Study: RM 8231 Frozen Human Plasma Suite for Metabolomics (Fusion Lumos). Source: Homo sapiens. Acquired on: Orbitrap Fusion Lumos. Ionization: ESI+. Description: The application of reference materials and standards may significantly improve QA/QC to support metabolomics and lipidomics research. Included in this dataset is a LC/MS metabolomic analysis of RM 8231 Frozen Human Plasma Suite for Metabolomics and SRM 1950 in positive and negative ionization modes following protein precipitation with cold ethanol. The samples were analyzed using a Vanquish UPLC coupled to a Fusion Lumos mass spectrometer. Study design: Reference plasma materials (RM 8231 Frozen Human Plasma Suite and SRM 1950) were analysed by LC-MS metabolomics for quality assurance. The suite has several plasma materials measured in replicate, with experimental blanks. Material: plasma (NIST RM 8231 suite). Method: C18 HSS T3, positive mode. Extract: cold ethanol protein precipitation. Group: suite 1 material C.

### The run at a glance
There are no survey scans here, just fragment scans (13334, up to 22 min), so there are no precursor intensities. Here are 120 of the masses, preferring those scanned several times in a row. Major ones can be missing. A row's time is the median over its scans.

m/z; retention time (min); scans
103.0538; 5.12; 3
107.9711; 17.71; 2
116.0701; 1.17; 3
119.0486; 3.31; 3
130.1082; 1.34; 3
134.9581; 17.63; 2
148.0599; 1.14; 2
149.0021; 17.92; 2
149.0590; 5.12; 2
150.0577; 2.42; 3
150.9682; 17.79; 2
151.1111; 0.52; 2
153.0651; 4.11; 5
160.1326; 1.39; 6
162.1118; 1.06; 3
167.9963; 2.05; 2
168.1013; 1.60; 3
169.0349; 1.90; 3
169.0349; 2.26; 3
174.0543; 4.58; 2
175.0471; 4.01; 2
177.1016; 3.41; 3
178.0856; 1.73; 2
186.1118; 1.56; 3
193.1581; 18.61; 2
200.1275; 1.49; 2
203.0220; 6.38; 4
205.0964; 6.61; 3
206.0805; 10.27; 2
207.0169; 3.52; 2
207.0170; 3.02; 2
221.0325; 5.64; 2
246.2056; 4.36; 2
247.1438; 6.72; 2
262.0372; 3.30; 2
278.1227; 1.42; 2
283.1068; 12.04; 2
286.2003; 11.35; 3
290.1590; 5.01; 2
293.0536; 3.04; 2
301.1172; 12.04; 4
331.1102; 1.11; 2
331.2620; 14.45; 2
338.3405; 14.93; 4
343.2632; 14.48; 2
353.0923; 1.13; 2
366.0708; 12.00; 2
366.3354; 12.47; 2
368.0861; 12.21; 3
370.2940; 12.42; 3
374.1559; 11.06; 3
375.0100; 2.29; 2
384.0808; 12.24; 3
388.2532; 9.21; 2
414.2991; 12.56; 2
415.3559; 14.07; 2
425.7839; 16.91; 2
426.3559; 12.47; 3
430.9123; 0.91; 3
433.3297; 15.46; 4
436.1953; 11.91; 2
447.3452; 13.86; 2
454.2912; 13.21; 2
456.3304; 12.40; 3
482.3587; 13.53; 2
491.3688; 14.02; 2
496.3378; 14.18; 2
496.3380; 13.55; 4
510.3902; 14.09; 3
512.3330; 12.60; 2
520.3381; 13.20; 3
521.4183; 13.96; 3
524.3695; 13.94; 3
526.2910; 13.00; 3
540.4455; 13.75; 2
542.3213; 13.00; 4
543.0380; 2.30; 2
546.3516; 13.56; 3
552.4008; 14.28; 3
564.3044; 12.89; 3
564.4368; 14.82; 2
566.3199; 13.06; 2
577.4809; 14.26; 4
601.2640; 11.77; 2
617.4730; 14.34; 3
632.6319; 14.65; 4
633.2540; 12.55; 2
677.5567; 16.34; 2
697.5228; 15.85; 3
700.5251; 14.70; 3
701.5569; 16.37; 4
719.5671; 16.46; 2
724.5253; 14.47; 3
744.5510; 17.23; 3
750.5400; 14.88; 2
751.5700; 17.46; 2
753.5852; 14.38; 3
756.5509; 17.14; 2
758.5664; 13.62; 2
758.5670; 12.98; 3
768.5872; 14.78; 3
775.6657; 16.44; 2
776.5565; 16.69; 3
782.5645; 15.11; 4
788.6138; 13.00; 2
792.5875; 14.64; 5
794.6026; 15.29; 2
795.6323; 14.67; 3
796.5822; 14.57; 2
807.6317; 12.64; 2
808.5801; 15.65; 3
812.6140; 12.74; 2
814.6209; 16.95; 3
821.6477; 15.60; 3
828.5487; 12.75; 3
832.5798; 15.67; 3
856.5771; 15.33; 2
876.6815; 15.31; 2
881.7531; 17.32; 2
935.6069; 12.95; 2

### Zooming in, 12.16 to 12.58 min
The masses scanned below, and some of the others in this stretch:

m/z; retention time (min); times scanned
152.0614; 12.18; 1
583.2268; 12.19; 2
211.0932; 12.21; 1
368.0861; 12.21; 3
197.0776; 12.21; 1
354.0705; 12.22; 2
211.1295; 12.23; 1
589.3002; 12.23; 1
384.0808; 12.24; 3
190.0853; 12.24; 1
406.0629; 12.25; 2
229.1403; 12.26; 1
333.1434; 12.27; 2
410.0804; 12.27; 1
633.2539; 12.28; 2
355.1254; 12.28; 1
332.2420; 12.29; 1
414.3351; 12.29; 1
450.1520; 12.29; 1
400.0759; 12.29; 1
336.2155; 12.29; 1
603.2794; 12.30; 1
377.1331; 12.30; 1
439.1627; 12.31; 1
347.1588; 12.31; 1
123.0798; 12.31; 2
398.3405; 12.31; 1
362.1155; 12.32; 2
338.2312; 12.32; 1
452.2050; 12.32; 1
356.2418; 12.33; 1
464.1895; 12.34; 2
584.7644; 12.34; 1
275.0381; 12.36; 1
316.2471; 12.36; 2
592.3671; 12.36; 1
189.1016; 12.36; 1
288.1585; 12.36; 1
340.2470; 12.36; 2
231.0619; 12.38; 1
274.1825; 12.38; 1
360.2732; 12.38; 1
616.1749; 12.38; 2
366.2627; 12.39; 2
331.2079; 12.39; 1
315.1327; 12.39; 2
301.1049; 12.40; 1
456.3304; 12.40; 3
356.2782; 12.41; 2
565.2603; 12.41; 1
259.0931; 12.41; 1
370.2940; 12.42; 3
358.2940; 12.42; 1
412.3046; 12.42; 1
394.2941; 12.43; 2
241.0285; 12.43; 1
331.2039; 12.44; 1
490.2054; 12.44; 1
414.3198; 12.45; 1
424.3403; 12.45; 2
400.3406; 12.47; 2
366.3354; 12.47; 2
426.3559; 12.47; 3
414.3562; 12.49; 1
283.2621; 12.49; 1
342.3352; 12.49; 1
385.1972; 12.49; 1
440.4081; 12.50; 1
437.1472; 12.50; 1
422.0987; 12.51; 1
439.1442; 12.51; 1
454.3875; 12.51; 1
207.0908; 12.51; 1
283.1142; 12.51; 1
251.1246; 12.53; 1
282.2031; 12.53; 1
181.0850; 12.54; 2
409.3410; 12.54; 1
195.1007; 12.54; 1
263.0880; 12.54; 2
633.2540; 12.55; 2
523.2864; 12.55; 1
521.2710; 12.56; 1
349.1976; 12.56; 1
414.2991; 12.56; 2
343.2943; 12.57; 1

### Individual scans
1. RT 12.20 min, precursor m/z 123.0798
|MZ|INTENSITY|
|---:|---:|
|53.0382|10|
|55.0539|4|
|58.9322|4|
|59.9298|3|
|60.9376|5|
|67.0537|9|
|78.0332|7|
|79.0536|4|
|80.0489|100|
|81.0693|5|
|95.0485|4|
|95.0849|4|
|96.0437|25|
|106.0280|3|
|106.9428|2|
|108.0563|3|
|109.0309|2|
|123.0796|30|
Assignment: Ion formula probably C8H11O+. This scan alone may not settle the call.

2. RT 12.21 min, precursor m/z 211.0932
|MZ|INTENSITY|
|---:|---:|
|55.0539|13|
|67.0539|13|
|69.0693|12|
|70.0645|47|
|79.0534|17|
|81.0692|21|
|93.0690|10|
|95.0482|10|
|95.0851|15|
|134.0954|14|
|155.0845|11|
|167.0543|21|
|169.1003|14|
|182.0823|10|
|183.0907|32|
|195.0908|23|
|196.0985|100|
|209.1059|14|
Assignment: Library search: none. No formula scored well. By mass alone: 134.0954 C9H12N+, 95.0851 C7H11+, 81.0692 C6H9+, 70.0645 C4H8N+, 69.0693 C5H9+, 67.0539 C5H7+, 55.0539 C4H7+.

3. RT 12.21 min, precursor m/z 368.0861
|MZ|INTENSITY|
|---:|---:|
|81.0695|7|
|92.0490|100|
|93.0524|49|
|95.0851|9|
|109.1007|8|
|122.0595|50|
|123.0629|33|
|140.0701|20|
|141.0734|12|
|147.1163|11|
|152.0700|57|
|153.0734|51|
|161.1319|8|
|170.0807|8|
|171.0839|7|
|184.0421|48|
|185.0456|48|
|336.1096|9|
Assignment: Likely Pantoprazole sulfide, COc1ccnc(CSc2nc3ccc(OC(F)F)cc3[nH]2)c1OC (C16H15F2N3O3S, [M+H]+). (p = 0.78).
Fragment ions:
- 81.0695 C6H9+
- 95.0851 C7H11+
- 109.1007 C8H13+
- 185.0456 C11H7NO2+•
Ranked candidates for C16H15F2N3O3S [M+H]+:
- Pantoprazole sulfide, COc1ccnc(CSc2nc3ccc(OC(F)F)cc3[nH]2)c1OC (0.78)
- not listed (0.22)

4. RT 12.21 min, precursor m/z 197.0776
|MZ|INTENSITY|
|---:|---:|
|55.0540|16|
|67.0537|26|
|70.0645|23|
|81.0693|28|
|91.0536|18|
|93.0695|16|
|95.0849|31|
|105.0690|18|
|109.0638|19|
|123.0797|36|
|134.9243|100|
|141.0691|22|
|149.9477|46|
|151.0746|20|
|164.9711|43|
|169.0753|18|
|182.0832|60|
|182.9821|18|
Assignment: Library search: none. No formula scored well. By mass alone: 95.0849 C7H11+, 81.0693 C6H9+, 67.0537 C5H7+, 55.0540 C4H7+.

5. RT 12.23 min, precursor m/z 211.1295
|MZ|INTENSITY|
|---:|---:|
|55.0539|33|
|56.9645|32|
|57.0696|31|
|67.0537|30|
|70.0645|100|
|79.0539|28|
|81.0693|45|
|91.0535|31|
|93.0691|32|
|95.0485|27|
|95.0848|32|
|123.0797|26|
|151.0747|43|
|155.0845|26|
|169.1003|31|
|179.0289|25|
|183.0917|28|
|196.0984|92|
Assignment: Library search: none. No formula scored well. By mass alone: 151.0747 C9H11O2+, 57.0696 C4H9+, 55.0539 C4H7+.

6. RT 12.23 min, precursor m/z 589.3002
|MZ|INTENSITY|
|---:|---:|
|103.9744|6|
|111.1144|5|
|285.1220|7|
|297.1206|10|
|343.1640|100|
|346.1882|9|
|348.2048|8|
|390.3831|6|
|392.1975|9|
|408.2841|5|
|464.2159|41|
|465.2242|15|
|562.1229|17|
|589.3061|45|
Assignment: Tentatively C=CC1=C(C)C(CC2=NC(=Cc3[nH]c(CC4NC(=O)C(C)=C4CC)c(C)c3CCC(=O)O)C(CCC(=O)O)=C2C)NC1=O (C33H40N4O6, [M+H]+). (p = 0.53).
Fragment ions:
- 285.1220 C16H17N2O3+
- 297.1206 C17H17N2O3+
- 343.1640 C19H23N2O4+
- 346.1882 C22H24N3O+
- 348.2048 C22H26N3O+
- 392.1975 C28H26NO+
- 465.2242 C28H33O6+
Ranked candidates for C33H40N4O6 [M+H]+:
- C=CC1=C(C)C(CC2=NC(=Cc3[nH]c(CC4NC(=O)C(C)=C4CC)c(C)c3CCC(=O)O)C(CCC(=O)O)=C2C)NC1=O (0.53)
- not listed (0.47)

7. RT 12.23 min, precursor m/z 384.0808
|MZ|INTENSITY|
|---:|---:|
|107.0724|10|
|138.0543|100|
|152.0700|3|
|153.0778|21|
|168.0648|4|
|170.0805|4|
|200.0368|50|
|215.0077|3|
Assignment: Neutral formula C16H15F2N3O4S ([M+H]+); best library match Pantoprazole, SMILES COc1ccnc(CS(=O)c2nc3ccc(OC(F)F)cc3[nH]2)c1OC.

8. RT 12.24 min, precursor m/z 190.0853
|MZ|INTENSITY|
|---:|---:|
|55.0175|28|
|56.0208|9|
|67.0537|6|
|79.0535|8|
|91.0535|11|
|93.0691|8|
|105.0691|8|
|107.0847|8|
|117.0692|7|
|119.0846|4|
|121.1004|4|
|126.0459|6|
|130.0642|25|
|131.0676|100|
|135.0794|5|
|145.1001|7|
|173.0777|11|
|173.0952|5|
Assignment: Composition C11H12NO2+; not identified further. Possibly formed in the source. Some main peaks are unassigned, so the spectrum may be mixed.

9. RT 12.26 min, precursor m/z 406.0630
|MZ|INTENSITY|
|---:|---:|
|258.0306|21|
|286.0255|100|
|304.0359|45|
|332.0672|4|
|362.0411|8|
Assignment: Elutes with scan 7, and the two masses fit one molecule, C16H15F2N3O4S, as [M+H]+ there and [M+Na]+ here. Tentatively Pantoprazole, COc1ccnc(CS(=O)c2nc3cc(OC(F)F)ccc3[nH]2)c1OC (C16H15F2N3O4S, [M+Na]+). This scan alone may not settle the call. (p = 0.60).
Ranked candidates for C16H15F2N3O4S [M+Na]+:
- Pantoprazole, COc1ccnc(CS(=O)c2nc3cc(OC(F)F)ccc3[nH]2)c1OC (0.60)
- COc1ccnc(CS(=O)c2nc3ccc(C(O)(F)F)cc3[nH]2)c1OC (0.09)
- COc1ccnc(CS(=O)c2nc3c(F)c(OC)ccc3n2F)c1OC (0.04)
- COc1cnc(CS(=O)c2nc3ccc(OC(F)F)cc3[nH]2)cc1OC (0.03)
- not listed (0.24)

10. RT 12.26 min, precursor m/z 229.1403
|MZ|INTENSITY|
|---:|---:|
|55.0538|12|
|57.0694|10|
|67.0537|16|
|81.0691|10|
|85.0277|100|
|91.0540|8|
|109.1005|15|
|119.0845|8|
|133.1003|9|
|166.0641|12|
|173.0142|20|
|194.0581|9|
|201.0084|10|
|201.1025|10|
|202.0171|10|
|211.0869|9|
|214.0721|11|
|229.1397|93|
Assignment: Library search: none. No formula scored well. By mass alone: 57.0694 C4H9+.

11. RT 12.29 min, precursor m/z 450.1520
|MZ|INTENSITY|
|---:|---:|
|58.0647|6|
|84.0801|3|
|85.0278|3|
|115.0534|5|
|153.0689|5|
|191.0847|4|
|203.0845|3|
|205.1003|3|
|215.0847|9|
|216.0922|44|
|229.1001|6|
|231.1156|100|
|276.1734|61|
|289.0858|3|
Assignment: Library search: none. Tentative formulas, best first: C25H24NO7+, score 0.15. By mass alone: 115.0534 C9H7+, 58.0647 C3H8N+.

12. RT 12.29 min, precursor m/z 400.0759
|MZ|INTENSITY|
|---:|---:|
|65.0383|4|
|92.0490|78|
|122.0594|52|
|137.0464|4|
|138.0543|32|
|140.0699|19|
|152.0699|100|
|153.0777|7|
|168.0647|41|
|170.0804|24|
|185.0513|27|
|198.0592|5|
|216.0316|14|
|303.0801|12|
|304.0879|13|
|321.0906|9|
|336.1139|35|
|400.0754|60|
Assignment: Likely COc1ccnc(CS(=O)(=O)c2nc3ccc(OC(F)F)cc3[nH]2)c1OC (C16H15F2N3O5S, [M+H]+). (p = 0.81).
Fragment ions:
- 92.0490 C6H6N+
- 185.0513 C8H7F2N2O+
- 303.0801 C15H11F2N3O2+•
- 304.0879 C15H12F2N3O2+ (CH4O3S lost)
- 336.1139 C16H16F2N3O3+ (O2S lost)
- 400.0754 precursor
Ranked candidates for C16H15F2N3O5S [M+H]+:
- COc1ccnc(CS(=O)(=O)c2nc3ccc(OC(F)F)cc3[nH]2)c1OC (0.81)
- not listed (0.19)

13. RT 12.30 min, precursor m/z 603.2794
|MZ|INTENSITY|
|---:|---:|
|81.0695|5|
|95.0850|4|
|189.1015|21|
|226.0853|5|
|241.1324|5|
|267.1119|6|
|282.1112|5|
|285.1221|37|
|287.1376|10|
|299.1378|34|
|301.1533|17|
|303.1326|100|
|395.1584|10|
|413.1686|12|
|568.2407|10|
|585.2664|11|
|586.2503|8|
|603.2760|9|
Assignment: C33H39N4O7+; most likely C33H38N4O7 as [M+H]+. No structure assigned. (p = 0.88).
Fragment ions:
- 81.0695 C6H9+
- 95.0850 C7H11+
- 189.1015 C11H13N2O+
- 226.0853 C14H12NO2+
- 241.1324 C15H17N2O+
- 267.1119 C16H15N2O2+
- 282.1112 C17H16NO3+
- 285.1221 C16H17N2O3+
- 287.1376 C16H19N2O3+
- 299.1378 C17H19N2O3+
- 301.1533 C17H21N2O3+
- 303.1326 C16H19N2O4+
- 395.1584 C22H23N2O5+
- 413.1686 C22H25N2O6+
- 568.2407 C33H34N3O6+ (H2O + NH3 lost)
- 585.2664 C33H37N4O6+ (H2O lost)
- 586.2503 C33H36N3O7+ (NH3 lost)
- 603.2760 precursor
Ranked candidates for C33H38N4O7 [M+H]+:
- CCC1=C(C)C(=CC2=NC(=Cc3[nH]c(C=C4NC(=O)C(C)=C4CCO)c(C)c3CCC(=O)O)C(CCC(=O)O)=C2C)NC1=O (0.10)
- not listed (0.90)

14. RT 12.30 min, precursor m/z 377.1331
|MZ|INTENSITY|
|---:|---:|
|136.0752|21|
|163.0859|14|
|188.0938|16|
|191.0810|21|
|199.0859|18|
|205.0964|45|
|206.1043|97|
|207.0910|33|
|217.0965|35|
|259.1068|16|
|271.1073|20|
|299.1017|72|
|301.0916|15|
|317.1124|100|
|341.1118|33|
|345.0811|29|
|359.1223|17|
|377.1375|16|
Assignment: C18H21N2O7+; most likely C18H20N2O7 as [M+H]+. No structure assigned. (p = 0.80).
Fragment ions:
- 136.0752 C8H10NO+
- 163.0859 C9H11N2O+
- 188.0938 C11H12N2O+•
- 191.0810 C10H11N2O2+
- 199.0859 C12H11N2O+
- 205.0964 C11H13N2O2+
- 206.1043 C11H14N2O2+•
- 207.0910 C14H11N2+
- 217.0965 C12H13N2O2+
- 259.1068 C14H15N2O3+
- 301.0916 C16H15NO5+•
- 341.1118 C18H17N2O5+ (2 H2O lost)
- 345.0811 C17H15NO7+•
- 359.1223 C18H19N2O6+ (H2O lost)

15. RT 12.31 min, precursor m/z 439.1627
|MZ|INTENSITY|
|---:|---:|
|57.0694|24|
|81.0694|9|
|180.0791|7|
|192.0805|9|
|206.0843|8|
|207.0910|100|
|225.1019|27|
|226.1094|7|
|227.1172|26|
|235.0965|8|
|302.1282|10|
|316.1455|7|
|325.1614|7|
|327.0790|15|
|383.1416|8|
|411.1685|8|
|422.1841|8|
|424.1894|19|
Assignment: Ion formula probably C22H24ClN6O2+. (p = 0.51).
Fragment ions:
- 57.0694 C4H9+
- 81.0694 C6H9+
- 180.0791 C13H10N+
- 207.0910 C14H11N2+
- 225.1019 C13H18ClO+
- 226.1094 C11H17ClN3+
- 235.0965 C14H11N4+
- 302.1282 C18H21ClNO+

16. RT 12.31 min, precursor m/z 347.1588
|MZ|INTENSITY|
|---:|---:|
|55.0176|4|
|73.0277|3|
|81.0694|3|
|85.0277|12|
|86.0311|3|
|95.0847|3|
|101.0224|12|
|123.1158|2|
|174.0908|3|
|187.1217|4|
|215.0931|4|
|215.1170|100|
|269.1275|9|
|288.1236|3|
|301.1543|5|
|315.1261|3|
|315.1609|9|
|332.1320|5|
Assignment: Ion formula probably C18H23N2O5+. (p = 0.60).
Fragment ions:
- 85.0277 C4H5O2+
- 101.0224 C4H5O3+
- 187.1217 C12H15N2+
- 215.1170 C13H15N2O+
- 269.1275 C16H17N2O2+ (C2H6O3 lost)

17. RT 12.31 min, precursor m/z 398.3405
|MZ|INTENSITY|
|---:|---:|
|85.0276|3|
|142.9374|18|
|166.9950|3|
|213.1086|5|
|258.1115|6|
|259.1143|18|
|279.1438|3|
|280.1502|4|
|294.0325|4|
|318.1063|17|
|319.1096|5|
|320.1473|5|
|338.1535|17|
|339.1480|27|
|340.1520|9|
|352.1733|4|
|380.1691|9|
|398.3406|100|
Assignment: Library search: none. No formula scored well. By mass alone: 85.0276 C4H5O2+.

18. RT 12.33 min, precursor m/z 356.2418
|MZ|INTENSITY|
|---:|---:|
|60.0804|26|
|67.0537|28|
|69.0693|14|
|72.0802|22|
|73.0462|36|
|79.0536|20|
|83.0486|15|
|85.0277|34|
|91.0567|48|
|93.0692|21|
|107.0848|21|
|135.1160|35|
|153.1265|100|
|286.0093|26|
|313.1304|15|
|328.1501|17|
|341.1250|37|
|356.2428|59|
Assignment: Ion formula probably C19H34NO5+. (p = 0.50).
Fragment ions:
- 60.0804 C3H10N+
- 67.0537 C5H7+
- 69.0693 C5H9+
- 72.0802 C4H10N+
- 79.0536 C6H7+
- 83.0486 C5H7O+
- 85.0277 C4H5O2+
- 93.0692 C7H9+
- 107.0848 C8H11+
- 135.1160 C10H15+
- 153.1265 C10H17O+
- 356.2428 precursor

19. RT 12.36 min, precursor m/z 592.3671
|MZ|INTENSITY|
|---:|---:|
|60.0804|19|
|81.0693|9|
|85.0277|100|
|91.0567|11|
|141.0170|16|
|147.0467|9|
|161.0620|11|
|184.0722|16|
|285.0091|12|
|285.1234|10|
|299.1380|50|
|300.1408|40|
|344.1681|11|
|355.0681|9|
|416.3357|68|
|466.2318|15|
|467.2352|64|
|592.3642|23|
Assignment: Ion formula probably C29H54NO11+. This scan alone may not settle the call.

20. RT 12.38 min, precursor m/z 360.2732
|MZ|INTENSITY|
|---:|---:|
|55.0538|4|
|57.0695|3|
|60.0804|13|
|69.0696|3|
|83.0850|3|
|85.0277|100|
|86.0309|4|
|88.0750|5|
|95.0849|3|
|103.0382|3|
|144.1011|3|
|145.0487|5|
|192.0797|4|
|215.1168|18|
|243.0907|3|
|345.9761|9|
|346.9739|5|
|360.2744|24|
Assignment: [M+H]+ of CAR 12:0;O, C19H37NO5 (rule-based lipid annotation).
Fragment ions:
- 55.0538 C4H7+
- 60.0804 C3H10N+
- 85.0277 C4H5O2+
- 88.0750 C4H10NO+
- 145.0487 C6H9O4+
- 360.2744 precursor

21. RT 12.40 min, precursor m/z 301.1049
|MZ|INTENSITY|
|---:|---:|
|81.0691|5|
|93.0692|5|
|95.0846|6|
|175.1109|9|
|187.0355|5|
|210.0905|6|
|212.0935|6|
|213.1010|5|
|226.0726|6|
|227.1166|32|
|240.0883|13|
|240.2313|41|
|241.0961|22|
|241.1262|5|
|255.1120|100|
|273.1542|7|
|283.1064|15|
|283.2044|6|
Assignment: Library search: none. No formula scored well. By mass alone: 95.0846 C7H11+, 93.0692 C7H9+, 81.0691 C6H9+.

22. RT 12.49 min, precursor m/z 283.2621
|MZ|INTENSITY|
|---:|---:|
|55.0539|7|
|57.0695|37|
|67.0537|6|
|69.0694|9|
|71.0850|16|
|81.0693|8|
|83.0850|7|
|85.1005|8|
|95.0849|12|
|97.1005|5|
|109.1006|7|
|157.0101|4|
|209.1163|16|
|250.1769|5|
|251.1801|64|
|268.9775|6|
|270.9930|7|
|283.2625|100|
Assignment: Composition C18H35O2+; not identified further. (p = 0.96).
Fragment ions:
- 55.0539 C4H7+
- 57.0695 C4H9+
- 67.0537 C5H7+
- 69.0694 C5H9+
- 71.0850 C5H11+
- 81.0693 C6H9+
- 83.0850 C6H11+
- 85.1005 C6H13+
- 95.0849 C7H11+
- 97.1005 C7H13+
- 109.1006 C8H13+
- 283.2625 precursor

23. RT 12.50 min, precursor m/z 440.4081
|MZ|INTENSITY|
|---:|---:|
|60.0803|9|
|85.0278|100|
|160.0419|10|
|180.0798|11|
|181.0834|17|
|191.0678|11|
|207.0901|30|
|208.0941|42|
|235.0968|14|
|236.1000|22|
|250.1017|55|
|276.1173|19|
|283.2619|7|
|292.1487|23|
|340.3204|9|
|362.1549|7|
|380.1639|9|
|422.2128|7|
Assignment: Ion formula probably C27H54NO3+. This scan alone may not settle the call. Some main peaks are unassigned, so the spectrum may be mixed.

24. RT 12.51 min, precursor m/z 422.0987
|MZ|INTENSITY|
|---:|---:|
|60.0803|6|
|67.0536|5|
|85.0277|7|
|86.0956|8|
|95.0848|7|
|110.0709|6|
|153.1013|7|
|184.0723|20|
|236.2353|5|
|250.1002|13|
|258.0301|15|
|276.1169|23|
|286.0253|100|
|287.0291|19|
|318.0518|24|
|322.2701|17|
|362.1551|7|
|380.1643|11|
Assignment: Likely O-Des[2-aminoethyl]-O-carboxymethyl dehydroamlodipine, CCOC(=O)c1c(COCC(=O)O)nc(C)c(C(=O)OC)c1-c1ccccc1Cl (C20H20ClNO7, [M+H]+).

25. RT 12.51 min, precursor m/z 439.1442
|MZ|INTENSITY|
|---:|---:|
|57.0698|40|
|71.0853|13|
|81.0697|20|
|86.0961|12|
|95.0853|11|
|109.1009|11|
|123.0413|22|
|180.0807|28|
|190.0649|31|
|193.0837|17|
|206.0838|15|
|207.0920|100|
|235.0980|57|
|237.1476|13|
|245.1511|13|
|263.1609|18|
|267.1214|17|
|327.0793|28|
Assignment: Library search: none. No formula scored well. By mass alone: 109.1009 C8H13+, 95.0853 C7H11+, 86.0961 C5H12N+, 81.0697 C6H9+, 71.0853 C5H11+, 57.0698 C4H9+.

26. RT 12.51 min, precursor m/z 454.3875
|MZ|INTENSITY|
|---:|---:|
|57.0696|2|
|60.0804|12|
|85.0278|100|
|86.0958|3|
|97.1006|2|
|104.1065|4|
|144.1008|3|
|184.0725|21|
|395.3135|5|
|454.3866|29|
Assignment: Fragments are those of a acylcarnitine. Mass fits CAR 20:1, C27H51NO4, as [M+H]+. Double-bond position and branching are not determined.
Fragment ions:
- 60.0804 C3H10N+
- 85.0278 C4H5O2+
- 395.3135 C24H43O4+ (C3H9N lost)
- 454.3866 precursor

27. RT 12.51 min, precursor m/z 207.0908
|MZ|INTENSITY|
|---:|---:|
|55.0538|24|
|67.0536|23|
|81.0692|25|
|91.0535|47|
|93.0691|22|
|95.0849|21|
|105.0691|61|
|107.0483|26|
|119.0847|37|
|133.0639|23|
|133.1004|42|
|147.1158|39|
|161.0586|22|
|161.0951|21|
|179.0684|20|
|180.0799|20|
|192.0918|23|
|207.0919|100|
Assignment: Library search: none. No formula scored well. Losses from the precursor: HCN to 180.0799. By mass alone: 147.1158 C11H15+, 133.1004 C10H13+, 119.0847 C9H11+, 105.0691 C8H9+, 93.0691 C7H9+, 91.0535 C7H7+, 67.0536 C5H7+, 55.0538 C4H7+.

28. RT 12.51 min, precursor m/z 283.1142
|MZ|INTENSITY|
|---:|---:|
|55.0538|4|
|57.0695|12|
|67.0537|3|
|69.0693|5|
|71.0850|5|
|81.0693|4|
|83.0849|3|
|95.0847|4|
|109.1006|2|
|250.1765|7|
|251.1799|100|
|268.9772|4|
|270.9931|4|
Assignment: Ion formula probably C12H20NaO6+. The call may need more than this one scan. Some main peaks are unassigned, so the spectrum may be mixed.

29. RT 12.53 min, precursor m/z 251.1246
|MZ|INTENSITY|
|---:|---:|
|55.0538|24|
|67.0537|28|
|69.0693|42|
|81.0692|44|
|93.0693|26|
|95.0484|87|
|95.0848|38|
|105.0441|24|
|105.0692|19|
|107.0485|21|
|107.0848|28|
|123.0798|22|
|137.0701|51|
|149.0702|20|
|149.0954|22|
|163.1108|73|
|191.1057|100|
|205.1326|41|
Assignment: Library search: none. Tentative formulas, best first: C12H20NaO4+, score 0.08. By mass alone: 123.0798 C8H11O+, 107.0848 C8H11+, 105.0441 C6H5N2+, 95.0848 C7H11+, 95.0484 C6H7O+, 93.0693 C7H9+, 81.0692 C6H9+, 69.0693 C5H9+, 67.0537 C5H7+, 55.0538 C4H7+.

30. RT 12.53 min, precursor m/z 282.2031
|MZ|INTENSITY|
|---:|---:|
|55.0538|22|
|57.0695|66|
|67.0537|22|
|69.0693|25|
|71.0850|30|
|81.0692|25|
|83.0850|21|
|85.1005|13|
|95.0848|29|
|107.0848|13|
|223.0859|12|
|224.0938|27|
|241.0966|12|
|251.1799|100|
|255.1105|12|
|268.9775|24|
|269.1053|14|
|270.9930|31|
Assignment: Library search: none. No formula scored well. By mass alone: 85.1005 C6H13+, 83.0850 C6H11+, 81.0692 C6H9+, 71.0850 C5H11+, 69.0693 C5H9+, 67.0537 C5H7+, 57.0695 C4H9+, 55.0538 C4H7+.

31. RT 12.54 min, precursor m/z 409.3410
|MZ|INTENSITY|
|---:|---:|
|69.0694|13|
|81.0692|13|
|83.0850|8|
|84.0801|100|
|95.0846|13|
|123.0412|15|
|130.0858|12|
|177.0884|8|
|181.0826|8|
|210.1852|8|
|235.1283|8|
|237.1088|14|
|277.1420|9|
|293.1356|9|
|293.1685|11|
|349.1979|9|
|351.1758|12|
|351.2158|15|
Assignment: C24H45N2O3+; most likely C24H44N2O3 as [M+H]+. No structure assigned. (p = 0.92). Class: Carboxylic acids and derivatives. This scan alone may not settle the call.
Fragment ions:
- 69.0694 C5H9+
- 81.0692 C6H9+
- 83.0850 C6H11+
- 84.0801 C5H10N+
- 95.0846 C7H11+
- 130.0858 C6H12NO2+

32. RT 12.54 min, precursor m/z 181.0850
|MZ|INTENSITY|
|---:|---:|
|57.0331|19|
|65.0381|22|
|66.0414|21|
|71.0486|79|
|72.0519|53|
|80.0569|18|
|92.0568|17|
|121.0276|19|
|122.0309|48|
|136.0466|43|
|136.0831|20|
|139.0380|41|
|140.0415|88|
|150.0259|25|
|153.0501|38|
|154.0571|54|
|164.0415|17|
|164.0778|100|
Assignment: Ion formula probably C10H13O3+. This scan alone may not settle the call. Some main peaks are unassigned, so the spectrum may be mixed.

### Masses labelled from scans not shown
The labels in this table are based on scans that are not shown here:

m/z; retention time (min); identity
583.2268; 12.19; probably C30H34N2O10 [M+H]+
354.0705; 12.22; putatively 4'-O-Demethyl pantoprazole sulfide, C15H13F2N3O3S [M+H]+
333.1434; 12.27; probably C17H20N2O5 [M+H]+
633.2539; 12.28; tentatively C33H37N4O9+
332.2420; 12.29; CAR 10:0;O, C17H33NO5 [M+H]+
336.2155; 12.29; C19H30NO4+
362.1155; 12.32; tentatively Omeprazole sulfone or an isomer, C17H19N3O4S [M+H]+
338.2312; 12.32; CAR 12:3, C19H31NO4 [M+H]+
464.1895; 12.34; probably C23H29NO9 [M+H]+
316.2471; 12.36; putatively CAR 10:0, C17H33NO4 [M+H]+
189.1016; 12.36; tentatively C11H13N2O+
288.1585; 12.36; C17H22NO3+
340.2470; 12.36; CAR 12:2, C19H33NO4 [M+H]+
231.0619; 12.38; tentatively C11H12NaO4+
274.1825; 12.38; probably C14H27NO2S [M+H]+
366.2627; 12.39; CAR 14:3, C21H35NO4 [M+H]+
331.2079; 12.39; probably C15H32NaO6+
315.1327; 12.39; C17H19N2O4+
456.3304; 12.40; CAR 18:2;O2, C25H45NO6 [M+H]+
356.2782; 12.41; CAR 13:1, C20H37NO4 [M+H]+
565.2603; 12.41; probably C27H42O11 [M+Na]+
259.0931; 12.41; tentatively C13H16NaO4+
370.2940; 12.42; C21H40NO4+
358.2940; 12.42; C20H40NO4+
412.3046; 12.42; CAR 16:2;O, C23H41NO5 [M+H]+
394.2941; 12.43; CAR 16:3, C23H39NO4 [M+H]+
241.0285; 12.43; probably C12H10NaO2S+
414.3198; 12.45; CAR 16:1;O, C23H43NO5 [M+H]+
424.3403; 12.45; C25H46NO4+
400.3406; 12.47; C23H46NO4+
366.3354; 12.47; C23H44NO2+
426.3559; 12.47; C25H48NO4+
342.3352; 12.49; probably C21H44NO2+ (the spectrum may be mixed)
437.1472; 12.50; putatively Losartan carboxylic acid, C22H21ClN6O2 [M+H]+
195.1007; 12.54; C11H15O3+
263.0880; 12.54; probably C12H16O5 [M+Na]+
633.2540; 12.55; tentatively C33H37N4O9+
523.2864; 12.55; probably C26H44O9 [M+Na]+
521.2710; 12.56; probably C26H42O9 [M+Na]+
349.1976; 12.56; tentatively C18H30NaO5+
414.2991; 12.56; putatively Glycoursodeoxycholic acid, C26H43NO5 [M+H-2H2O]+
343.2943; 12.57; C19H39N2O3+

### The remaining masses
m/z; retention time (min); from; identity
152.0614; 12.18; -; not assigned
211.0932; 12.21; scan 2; not assigned
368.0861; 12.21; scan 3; likely Pantoprazole sulfide, C16H15F2N3O3S [M+H]+
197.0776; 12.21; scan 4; not assigned
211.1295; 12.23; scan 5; not assigned
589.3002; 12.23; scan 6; tentatively C=CC1=C(C)C(CC2=NC(=Cc3[nH]c(CC4NC(=O)C(C)=C4CC)c(C)c3CCC(=O)O)C(CCC(=O)O)=C2C)NC1=O, C33H40N4O6 [M+H]+
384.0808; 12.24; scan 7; putatively Pantoprazole, C16H15F2N3O4S [M+H]+
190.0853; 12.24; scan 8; probably C11H12NO2+ (the spectrum may be mixed)
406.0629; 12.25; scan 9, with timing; probably [M+Na]+ of the molecule that gives 384.0808 (putatively Pantoprazole)
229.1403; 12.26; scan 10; not assigned
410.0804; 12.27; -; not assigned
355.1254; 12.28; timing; probably [M+Na]+ of the molecule that gives 333.1434 (C17H20N2O5)
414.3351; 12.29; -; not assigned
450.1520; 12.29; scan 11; not assigned
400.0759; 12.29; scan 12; likely COc1ccnc(CS(=O)(=O)c2nc3ccc(OC(F)F)cc3[nH]2)c1OC, C16H15F2N3O5S [M+H]+
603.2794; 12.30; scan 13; probably C33H38N4O7 [M+H]+
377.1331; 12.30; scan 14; probably C18H20N2O7 [M+H]+
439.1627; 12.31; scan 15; tentatively C22H24ClN6O2+
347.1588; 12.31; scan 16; tentatively C18H23N2O5+
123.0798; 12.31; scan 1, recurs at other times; tentatively C8H11O+ (perhaps background, or a peak's tail)
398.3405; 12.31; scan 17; not assigned
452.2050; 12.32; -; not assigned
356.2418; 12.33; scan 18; tentatively C19H34NO5+
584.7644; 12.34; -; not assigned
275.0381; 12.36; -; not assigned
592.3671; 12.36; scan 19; tentatively C29H54NO11+
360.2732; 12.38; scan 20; CAR 12:0;O, C19H37NO5 [M+H]+
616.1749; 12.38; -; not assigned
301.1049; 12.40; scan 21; not assigned
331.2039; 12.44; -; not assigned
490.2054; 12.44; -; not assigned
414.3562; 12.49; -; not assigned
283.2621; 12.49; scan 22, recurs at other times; C18H35O2+ (perhaps background, or a peak's tail)
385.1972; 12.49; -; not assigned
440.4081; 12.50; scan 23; tentatively C27H54NO3+ (the spectrum may be mixed)
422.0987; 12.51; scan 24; likely O-Des[2-aminoethyl]-O-carboxymethyl dehydroamlodipine, C20H20ClNO7 [M+H]+
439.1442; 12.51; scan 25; not assigned
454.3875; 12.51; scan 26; CAR 20:1, C27H51NO4 [M+H]+
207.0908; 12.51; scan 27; not assigned
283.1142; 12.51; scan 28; tentatively C12H20NaO6+ (the spectrum may be mixed)
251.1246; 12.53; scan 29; not assigned
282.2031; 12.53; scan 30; not assigned
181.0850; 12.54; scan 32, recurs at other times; tentatively C10H13O3+ (the spectrum may be mixed) (perhaps background, or a peak's tail)
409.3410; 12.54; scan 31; probably C24H44N2O3 [M+H]+

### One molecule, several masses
- At 12.24 min, 2 masses probably come from one molecule, putatively Pantoprazole (C16H15F2N3O4S): 384.0808 [M+H]+ and 406.0629 [M+Na]+.
- At 12.27 min, 2 masses probably come from one molecule, C17H20N2O5: 333.1434 [M+H]+ and 355.1254 [M+Na]+.